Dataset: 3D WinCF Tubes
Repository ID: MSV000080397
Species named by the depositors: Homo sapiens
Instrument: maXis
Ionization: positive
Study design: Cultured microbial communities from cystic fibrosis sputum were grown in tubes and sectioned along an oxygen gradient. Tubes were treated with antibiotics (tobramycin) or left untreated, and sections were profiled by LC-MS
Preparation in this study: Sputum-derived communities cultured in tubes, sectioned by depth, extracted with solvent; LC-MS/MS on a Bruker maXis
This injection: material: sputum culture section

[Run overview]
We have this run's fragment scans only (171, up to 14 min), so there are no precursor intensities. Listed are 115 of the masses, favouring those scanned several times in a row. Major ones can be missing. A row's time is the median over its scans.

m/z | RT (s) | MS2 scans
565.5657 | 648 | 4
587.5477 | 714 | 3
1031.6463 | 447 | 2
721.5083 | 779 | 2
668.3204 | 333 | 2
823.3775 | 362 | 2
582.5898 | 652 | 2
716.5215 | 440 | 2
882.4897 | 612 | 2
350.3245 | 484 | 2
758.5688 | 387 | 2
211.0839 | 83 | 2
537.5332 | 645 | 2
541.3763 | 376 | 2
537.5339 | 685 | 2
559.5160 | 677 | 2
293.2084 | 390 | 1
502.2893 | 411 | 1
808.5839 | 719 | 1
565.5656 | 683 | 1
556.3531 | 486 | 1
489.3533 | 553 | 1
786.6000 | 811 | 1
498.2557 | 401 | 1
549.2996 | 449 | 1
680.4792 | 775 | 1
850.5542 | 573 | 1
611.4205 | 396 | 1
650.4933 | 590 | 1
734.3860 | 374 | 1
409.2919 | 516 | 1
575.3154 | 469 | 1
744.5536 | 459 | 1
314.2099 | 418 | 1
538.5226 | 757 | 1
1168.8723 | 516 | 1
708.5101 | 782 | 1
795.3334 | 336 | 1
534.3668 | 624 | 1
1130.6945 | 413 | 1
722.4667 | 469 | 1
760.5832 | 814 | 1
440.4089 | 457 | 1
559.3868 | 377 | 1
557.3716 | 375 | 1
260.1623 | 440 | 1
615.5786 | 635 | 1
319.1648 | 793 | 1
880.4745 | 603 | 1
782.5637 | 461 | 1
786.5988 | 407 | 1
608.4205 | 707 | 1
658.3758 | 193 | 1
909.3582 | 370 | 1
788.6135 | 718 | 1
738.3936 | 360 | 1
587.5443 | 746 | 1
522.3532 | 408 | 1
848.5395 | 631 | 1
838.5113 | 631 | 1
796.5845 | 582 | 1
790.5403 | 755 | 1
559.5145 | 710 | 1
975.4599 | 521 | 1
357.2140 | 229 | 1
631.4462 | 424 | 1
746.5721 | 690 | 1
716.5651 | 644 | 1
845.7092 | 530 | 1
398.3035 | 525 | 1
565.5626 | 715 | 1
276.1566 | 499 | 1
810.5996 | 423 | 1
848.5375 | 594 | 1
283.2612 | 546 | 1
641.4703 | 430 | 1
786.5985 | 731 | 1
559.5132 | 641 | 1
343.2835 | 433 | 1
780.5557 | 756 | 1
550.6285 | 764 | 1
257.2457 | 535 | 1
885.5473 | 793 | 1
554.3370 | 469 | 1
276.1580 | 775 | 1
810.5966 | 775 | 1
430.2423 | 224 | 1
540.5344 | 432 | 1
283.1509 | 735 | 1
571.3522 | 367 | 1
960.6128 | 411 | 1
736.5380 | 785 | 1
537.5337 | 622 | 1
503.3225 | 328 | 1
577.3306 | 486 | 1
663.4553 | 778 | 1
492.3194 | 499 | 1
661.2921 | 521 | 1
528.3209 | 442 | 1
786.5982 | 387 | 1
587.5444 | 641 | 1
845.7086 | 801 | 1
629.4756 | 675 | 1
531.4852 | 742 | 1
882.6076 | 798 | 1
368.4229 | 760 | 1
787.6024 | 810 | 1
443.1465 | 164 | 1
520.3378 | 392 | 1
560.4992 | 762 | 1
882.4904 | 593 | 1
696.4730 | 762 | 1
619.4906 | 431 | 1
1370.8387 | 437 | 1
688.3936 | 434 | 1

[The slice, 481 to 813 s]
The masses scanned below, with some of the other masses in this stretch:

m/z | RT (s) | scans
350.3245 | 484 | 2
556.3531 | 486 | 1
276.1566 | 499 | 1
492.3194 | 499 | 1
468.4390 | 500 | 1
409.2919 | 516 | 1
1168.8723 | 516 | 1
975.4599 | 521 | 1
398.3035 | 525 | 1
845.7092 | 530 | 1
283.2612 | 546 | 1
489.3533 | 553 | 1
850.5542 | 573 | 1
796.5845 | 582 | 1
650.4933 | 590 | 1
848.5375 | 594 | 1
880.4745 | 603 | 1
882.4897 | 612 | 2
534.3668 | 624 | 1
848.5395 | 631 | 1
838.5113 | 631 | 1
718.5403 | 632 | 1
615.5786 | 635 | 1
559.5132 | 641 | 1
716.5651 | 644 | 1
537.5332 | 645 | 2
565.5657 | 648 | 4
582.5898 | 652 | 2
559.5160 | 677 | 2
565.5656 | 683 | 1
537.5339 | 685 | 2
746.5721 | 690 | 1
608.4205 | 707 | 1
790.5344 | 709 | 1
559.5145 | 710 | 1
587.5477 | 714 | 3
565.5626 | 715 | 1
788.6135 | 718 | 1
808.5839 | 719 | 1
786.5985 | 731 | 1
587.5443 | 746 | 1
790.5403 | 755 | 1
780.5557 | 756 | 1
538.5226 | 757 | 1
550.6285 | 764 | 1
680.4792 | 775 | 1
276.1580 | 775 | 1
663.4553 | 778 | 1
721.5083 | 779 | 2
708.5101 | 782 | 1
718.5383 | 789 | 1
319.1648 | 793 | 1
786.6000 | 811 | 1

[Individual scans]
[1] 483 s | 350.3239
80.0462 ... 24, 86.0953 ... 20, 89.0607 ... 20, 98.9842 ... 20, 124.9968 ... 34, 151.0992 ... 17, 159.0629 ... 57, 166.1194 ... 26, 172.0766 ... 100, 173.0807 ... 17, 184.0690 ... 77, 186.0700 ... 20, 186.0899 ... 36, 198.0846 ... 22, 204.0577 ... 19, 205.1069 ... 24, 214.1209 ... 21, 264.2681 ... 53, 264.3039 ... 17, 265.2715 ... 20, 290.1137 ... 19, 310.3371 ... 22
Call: Small ions: 89.0607 C4H9O2+, 86.0953 C5H12N+.

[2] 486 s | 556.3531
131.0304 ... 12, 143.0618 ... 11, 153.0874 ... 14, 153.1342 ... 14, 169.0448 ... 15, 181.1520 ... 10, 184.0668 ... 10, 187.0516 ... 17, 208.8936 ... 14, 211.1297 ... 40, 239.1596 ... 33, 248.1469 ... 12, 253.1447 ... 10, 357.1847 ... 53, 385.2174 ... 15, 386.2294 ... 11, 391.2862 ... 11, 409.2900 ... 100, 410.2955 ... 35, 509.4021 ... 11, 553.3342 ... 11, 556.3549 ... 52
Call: Best ion formula, uncertain: C28H52NaO9+. What was isolated is the M+1 isotope of that ion.

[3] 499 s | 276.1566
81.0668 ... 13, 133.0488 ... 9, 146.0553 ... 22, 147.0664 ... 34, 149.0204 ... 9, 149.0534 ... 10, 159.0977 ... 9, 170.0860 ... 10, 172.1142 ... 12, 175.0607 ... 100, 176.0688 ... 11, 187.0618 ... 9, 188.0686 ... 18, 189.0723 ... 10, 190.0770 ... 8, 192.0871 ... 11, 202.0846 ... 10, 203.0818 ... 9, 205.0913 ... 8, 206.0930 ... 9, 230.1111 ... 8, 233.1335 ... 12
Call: Ion C16H22NO3+, likely [M+H]+ of C16H21NO3; structure open. This scan alone may not settle the call.
Peaks:
  176.0688 = C10H10NO2+
  188.0686 = C11H10NO2+
  202.0846 = C12H12NO2+

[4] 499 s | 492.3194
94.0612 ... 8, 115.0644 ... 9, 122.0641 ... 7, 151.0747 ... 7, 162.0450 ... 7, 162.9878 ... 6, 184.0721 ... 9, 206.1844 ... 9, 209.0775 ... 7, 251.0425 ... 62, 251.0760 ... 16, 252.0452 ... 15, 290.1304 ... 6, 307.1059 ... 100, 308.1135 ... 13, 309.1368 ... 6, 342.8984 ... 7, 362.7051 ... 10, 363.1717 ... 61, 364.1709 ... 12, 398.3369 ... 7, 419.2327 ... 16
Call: Best ion formula, uncertain: C28H47NO4P+. This ion alone may not settle the call.
Peaks:
  307.1059 = C16H20O4P+
  363.1717 = C20H28O4P+
  419.2327 = C24H36O4P+

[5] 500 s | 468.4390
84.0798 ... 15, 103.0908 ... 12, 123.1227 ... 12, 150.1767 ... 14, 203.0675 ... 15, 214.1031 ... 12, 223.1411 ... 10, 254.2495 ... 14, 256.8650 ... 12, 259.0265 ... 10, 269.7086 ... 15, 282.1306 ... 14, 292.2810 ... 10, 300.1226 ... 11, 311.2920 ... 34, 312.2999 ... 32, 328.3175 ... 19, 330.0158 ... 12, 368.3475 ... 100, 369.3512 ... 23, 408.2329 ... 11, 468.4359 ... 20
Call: Best ion formula, uncertain: C29H58NO3+. This scan alone may not settle the call. Some main peaks are unassigned, so the spectrum may be mixed.

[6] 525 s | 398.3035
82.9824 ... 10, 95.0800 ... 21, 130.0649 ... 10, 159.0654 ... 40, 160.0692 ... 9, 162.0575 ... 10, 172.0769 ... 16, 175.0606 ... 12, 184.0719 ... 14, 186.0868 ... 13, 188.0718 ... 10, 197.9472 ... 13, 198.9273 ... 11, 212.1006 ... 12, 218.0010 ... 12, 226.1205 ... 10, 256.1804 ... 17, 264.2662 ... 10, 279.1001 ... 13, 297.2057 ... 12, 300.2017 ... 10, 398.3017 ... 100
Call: Small ions: 130.0649 C9H8N+.

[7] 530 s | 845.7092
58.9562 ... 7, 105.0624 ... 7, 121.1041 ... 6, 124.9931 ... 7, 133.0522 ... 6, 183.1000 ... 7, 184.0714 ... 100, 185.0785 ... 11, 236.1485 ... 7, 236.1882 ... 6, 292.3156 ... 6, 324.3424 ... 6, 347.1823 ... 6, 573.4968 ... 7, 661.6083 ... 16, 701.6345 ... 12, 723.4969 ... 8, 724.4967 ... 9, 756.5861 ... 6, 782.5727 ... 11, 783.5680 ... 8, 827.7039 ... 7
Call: Likely the lipid PC O-40:2 (C48H94NO7P, [M+NH4]+).
Peaks:
  183.1000 = C10H15O3+
  573.4968 = C34H70O4P+
  827.7039 = C48H96N2O6P+

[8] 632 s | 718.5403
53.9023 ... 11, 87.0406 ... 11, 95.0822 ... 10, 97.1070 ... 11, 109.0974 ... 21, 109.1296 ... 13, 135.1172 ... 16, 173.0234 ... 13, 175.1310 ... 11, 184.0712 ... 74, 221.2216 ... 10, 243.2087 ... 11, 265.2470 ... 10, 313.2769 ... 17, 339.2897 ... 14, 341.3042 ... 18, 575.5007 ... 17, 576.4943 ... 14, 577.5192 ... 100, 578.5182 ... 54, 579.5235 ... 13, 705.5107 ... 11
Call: Ion formula C39H77NO8P+; adduct and structure open. Likely class: Glycerophospholipids.
Peaks:
  135.1172 = C10H15+
  175.1310 = C9H19O3+
  243.2087 = C18H27+
  339.2897 = C21H39O3+
  341.3042 = C21H41O3+
  575.5007 = C37H67O4+
  576.4943 = C36H66NO4+
  577.5192 = C37H69O4+

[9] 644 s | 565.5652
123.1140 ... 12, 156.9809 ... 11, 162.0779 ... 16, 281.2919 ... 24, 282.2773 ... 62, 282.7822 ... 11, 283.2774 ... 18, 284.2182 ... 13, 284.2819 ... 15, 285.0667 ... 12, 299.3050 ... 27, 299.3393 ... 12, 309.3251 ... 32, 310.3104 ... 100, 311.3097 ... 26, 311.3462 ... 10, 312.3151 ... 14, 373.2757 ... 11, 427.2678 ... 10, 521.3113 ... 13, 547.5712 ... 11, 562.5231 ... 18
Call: Best ion formula, uncertain: C36H73N2O2+.
Peaks:
  281.2919 = C18H37N2+
  282.2773 = C18H36NO+
  299.3050 = C18H39N2O+
  299.3393 = C19H43N2+
  309.3251 = C20H41N2+
  310.3104 = C20H40NO+
Candidates for C36H72N2O2 [M+H]+, with the chance of each:
  N-[2-(hexadecanoylamino)ethyl]octadecanamide, CCCCCCCCCCCCCCCCCC(=O)NCCNC(=O)CCCCCCCCCCCCCCC (0.38)
  N-[4-(hexadecanoylamino)butyl]hexadecanamide, CCCCCCCCCCCCCCCC(=O)NCCCCNC(=O)CCCCCCCCCCCCCCC (0.03)
  other (0.59)

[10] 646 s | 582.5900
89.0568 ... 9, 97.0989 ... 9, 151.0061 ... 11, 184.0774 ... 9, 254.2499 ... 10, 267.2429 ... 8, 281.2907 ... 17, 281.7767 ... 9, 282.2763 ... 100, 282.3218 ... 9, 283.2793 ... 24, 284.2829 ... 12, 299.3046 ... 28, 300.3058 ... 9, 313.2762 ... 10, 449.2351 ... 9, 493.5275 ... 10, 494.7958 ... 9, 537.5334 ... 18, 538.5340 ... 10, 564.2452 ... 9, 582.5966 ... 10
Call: Best ion formula, uncertain: C36H76N3O2+. This ion alone may not settle the call.
Peaks:
  267.2429 = C16H31N2O+
  282.2763 = C18H36NO+
  299.3046 = C18H39N2O+
  537.5334 = C34H69N2O2+
  582.5966 = C36H76N3O2+ (precursor)

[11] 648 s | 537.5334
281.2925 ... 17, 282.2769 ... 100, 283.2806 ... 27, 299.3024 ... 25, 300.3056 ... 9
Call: Best ion formula, uncertain: C34H69N2O2+. This scan alone may not settle the call.
Peaks:
  281.2925 = C18H37N2+
  282.2769 = C18H36NO+
  299.3024 = C18H39N2O+
Candidates for C34H68N2O2 [M+H]+, with the chance of each:
  N-[2-(hexadecanoylamino)ethyl]hexadecanamide, CCCCCCCCCCCCCCCC(=O)NCCNC(=O)CCCCCCCCCCCCCCC (0.16)
  2-hexyl-N-[2-(2-hexyldecanoylamino)ethyl]decanamide, CCCCCCCCC(CCCCCC)C(=O)NCCNC(=O)C(CCCCCC)CCCCCCCC (0.03)
  other (0.81)

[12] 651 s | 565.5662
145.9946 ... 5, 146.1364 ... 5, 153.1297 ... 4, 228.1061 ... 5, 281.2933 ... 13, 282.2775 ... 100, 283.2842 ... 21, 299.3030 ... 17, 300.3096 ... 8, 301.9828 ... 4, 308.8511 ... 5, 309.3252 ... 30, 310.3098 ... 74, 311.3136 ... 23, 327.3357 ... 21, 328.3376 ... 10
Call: Likely N-[2-(hexadecanoylamino)ethyl]octadecanamide, CCCCCCCCCCCCCCCCCC(=O)NCCNC(=O)CCCCCCCCCCCCCCC or a close isomer (C36H72N2O2, [M+H]+). Likely class: Fatty Acyls.
Peaks:
  281.2933 = C18H37N2+
  282.2775 = C18H36NO+
  299.3030 = C18H39N2O+
  309.3252 = C20H41N2+
  310.3098 = C20H40NO+
  327.3357 = C20H43N2O+

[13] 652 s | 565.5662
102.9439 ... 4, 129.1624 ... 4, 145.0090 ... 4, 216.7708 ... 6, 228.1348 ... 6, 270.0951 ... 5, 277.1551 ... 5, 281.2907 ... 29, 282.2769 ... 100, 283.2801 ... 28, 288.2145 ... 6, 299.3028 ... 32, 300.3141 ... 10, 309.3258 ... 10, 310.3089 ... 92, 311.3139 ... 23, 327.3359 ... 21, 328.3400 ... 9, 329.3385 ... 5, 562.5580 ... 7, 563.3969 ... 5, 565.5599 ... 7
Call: Likely N-[2-(hexadecanoylamino)ethyl]octadecanamide, CCCCCCCCCCCCCCCCCC(=O)NCCNC(=O)CCCCCCCCCCCCCCC or a close isomer (C36H72N2O2, [M+H]+). Likely class: Fatty Acyls. This scan alone may not settle the call.
Peaks:
  129.1624 = C9H21+
  282.2769 = C18H36NO+
  299.3028 = C18H39N2O+
  309.3258 = C20H41N2+
  310.3089 = C20H40NO+
  327.3359 = C20H43N2O+
  565.5599 = C36H73N2O2+ (precursor)

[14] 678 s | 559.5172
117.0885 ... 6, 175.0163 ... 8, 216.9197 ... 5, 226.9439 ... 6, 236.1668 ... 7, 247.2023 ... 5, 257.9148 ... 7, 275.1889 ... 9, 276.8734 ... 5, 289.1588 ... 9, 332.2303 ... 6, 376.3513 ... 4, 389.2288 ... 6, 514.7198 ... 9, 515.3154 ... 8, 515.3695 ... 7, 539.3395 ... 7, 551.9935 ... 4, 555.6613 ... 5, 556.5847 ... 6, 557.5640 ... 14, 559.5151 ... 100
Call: Ion formula C34H68N2NaO2+; adduct and structure open. This ion alone may not settle the call.

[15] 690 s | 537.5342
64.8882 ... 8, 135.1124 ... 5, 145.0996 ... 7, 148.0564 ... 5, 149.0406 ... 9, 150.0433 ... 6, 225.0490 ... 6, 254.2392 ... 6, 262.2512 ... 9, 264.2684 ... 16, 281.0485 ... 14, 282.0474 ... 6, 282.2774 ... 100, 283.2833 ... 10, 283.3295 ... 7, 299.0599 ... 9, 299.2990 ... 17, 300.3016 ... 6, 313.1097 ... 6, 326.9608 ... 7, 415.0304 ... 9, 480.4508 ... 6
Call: Ion C34H69N2O2+, likely [M+H]+ of C34H68N2O2; structure open.
Peaks:
  135.1124 = C5H15N2O2+
  145.0996 = C11H13+
  262.2512 = C18H32N+
  264.2684 = C18H34N+
  282.2774 = C18H36NO+
Candidates for C34H68N2O2 [M+H]+, with the chance of each:
  N-[2-(hexadecanoylamino)ethyl]hexadecanamide, CCCCCCCCCCCCCCCC(=O)NCCNC(=O)CCCCCCCCCCCCCCC (0.38)
  other (0.62)

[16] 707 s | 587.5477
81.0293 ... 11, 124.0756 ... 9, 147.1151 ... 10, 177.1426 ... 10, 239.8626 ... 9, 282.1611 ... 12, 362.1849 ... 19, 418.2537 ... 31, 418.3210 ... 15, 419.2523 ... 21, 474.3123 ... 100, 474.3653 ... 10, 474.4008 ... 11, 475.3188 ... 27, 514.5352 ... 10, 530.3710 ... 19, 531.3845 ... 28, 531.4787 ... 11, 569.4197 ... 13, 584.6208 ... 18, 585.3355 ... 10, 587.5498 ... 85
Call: Best ion formula, uncertain: C36H72N2NaO2+. This ion alone may not settle the call. Some main peaks are unassigned, so the spectrum may be mixed.

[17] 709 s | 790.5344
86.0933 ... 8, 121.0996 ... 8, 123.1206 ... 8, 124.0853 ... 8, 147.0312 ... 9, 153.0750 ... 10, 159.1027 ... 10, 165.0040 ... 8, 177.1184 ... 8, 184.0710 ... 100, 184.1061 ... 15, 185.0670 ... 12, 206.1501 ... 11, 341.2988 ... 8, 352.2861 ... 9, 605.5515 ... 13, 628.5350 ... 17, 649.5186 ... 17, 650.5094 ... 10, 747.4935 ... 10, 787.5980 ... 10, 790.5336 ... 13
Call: Best ion formula, uncertain: C45H77NO8P+. Likely class: Glycerophospholipids.
Peaks:
  121.0996 = C9H13+
  153.0750 = C5H13O5+
  352.2861 = C21H38NO3+
  605.5515 = C39H73O4+
  649.5186 = C43H69O4+
  747.4935 = C43H72O8P+
  790.5336 = C45H77NO8P+ (precursor)

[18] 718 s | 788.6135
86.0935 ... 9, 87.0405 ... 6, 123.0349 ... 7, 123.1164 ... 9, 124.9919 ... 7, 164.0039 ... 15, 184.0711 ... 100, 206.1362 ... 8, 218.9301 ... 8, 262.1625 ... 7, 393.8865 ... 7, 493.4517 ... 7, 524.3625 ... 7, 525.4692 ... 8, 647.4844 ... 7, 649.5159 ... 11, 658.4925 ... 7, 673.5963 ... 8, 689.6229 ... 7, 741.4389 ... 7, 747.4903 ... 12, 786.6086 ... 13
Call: [M+H]+ of PC 36:1, C44H86NO8P (rule-based lipid annotation).
Peaks:
  123.1164 = C9H15+
  206.1362 = C9H20NO4+
  262.1625 = C12H24NO5+
  649.5159 = C36H74O7P+

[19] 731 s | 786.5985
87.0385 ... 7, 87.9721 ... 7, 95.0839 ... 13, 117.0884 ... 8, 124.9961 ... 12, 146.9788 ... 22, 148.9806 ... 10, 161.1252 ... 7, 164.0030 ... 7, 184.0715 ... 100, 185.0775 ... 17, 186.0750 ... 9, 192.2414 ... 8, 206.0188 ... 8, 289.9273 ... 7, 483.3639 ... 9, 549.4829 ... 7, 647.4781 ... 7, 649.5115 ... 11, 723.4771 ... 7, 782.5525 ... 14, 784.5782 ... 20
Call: Ion formula C44H85NO8P+; adduct and structure open. Likely class: Glycerophospholipids.
Peaks:
  95.0839 = C7H11+
  206.0188 = C6H9NO5P+
  549.4829 = C35H65O4+

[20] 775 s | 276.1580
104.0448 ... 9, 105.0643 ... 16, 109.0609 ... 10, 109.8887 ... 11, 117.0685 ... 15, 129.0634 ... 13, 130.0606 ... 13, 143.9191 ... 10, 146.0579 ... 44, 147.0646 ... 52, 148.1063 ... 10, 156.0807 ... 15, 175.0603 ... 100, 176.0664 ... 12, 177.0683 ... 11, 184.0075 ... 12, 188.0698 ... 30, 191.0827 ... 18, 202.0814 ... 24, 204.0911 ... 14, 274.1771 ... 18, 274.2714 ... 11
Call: Best ion formula, uncertain: C16H22NO3+. Some main peaks are unassigned, so the spectrum may be mixed.

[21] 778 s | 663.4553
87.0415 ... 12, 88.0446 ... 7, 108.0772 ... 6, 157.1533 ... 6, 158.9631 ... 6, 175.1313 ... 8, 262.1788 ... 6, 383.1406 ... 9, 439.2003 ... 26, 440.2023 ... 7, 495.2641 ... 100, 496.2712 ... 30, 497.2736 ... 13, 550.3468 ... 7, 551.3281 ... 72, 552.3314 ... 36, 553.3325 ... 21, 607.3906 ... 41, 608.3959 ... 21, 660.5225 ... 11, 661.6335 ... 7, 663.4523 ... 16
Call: Level 3: C42H63O4P | [M+H]+ | Tris(2,4-di-tert-butylphenyl)phosphate or isomer | CC(C)(C)c1ccc(OP(=O)(Oc2ccc(C(C)(C)C)cc2C(C)(C)C)Oc2ccc(C(C)(C)C)cc2C(C)(C)C)c(C(C)(C)C)c1. (Organic phosphoric acids and derivatives).
Peaks:
  383.1406 = C22H24O4P+
  439.2003 = C26H32O4P+
  495.2641 = C30H40O4P+
  551.3281 = C34H48O4P+
  607.3906 = C38H56O4P+
  663.4523 = C42H64O4P+ (precursor)

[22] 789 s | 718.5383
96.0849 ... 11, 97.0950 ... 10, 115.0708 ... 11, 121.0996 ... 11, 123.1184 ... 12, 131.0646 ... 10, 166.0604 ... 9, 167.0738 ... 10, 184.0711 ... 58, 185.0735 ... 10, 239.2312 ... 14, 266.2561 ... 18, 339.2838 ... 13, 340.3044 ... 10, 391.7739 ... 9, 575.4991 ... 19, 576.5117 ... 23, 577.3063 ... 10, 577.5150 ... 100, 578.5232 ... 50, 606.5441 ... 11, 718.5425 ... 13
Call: Ion formula C39H77NO8P+; adduct and structure open. Likely class: Glycerophospholipids.
Peaks:
  121.0996 = C9H13+
  575.4991 = C37H67O4+
  576.5117 = C33H71NO4P+
  577.5150 = C37H69O4+
  578.5232 = C33H73NO4P+
  606.5441 = C38H72NO4+
  718.5425 = C39H77NO8P+ (precursor)

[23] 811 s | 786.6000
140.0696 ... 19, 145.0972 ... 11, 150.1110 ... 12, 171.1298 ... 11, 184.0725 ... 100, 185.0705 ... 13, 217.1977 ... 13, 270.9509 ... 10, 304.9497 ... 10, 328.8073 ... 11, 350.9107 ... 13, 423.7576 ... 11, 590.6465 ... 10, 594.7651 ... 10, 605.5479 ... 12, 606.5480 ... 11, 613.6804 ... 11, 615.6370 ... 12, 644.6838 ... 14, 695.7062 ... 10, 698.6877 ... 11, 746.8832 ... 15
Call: [M+H]+ of PC 36:2, C44H84NO8P (rule-based lipid annotation). Only the total of carbons and double bonds is known.
Peaks:
  140.0696 = C7H10NO2+
  150.1110 = C6H16NO3+
  605.5479 = C39H73O4+
  615.6370 = C43H83O+

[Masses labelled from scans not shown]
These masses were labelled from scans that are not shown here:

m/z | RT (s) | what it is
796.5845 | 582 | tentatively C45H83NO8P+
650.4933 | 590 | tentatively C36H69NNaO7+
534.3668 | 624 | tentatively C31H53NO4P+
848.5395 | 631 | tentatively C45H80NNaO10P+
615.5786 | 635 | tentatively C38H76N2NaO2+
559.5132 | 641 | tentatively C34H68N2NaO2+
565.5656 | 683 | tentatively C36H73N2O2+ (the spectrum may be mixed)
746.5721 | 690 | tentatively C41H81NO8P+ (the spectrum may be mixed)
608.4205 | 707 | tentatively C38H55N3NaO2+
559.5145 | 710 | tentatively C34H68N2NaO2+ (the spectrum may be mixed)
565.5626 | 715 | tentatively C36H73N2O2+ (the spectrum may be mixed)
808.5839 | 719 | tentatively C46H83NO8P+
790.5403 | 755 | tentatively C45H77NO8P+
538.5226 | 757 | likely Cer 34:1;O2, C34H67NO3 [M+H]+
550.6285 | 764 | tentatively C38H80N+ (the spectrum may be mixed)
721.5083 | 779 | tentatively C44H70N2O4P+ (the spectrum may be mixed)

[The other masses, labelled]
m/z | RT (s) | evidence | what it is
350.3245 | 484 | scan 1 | unknown
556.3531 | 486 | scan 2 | perhaps an isotope peak of C28H52NaO9+
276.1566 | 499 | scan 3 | probably C16H21NO3 [M+H]+
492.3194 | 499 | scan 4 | tentatively C28H47NO4P+
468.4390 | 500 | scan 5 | tentatively C29H58NO3+ (the spectrum may be mixed)
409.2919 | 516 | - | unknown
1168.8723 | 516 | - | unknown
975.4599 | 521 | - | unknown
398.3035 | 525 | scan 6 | unknown
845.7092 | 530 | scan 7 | likely PC O-40:2, C48H94NO7P [M+NH4]+
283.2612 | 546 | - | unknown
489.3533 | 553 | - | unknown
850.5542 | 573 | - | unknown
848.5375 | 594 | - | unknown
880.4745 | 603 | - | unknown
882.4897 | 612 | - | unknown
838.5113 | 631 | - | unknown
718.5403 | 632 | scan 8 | C39H77NO8P+
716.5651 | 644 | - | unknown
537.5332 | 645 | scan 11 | tentatively C34H69N2O2+
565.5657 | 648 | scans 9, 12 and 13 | likely N-[2-(hexadecanoylamino)ethyl]octadecanamide or an isomer, C36H72N2O2 [M+H]+, usually a lab contaminant
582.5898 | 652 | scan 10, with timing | probably [M+NH4]+ of the molecule that gives 565.5657 (likely N-[2-(hexadecanoylamino)ethyl]octadecanamide or an isomer), usually a lab contaminant
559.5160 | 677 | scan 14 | probably C34H68N2NaO2+
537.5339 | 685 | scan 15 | probably C34H68N2O2 [M+H]+
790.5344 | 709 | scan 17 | tentatively C45H77NO8P+
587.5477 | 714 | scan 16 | tentatively C36H72N2NaO2+ (the spectrum may be mixed)
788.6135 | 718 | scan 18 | PC 36:1, C44H86NO8P [M+H]+
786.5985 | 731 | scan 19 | C44H85NO8P+
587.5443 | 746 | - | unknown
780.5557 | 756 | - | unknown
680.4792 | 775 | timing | probably [M+NH4]+ of the molecule that gives 663.4553 (tentatively Tris(2,4-di-tert-butylphenyl)phosphate or an isomer), usually a lab contaminant
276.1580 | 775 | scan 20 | tentatively C16H22NO3+ (the spectrum may be mixed)
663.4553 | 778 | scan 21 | tentatively Tris(2,4-di-tert-butylphenyl)phosphate or an isomer, C42H63O4P [M+H]+, usually a lab contaminant
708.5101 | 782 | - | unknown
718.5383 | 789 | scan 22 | C39H77NO8P+
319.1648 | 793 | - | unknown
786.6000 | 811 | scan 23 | PC 36:2, C44H84NO8P [M+H]+

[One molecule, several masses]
- At 648 s, 2 masses probably come from one molecule, likely N-[2-(hexadecanoylamino)ethyl]octadecanamide or an isomer (C36H72N2O2), usually a lab contaminant: 565.5657 [M+H]+ and 582.5898 [M+NH4]+.
- At 778 s, 2 masses probably come from one molecule, tentatively Tris(2,4-di-tert-butylphenyl)phosphate or an isomer (C42H63O4P), usually a lab contaminant: 663.4553 [M+H]+ and 680.4792 [M+NH4]+.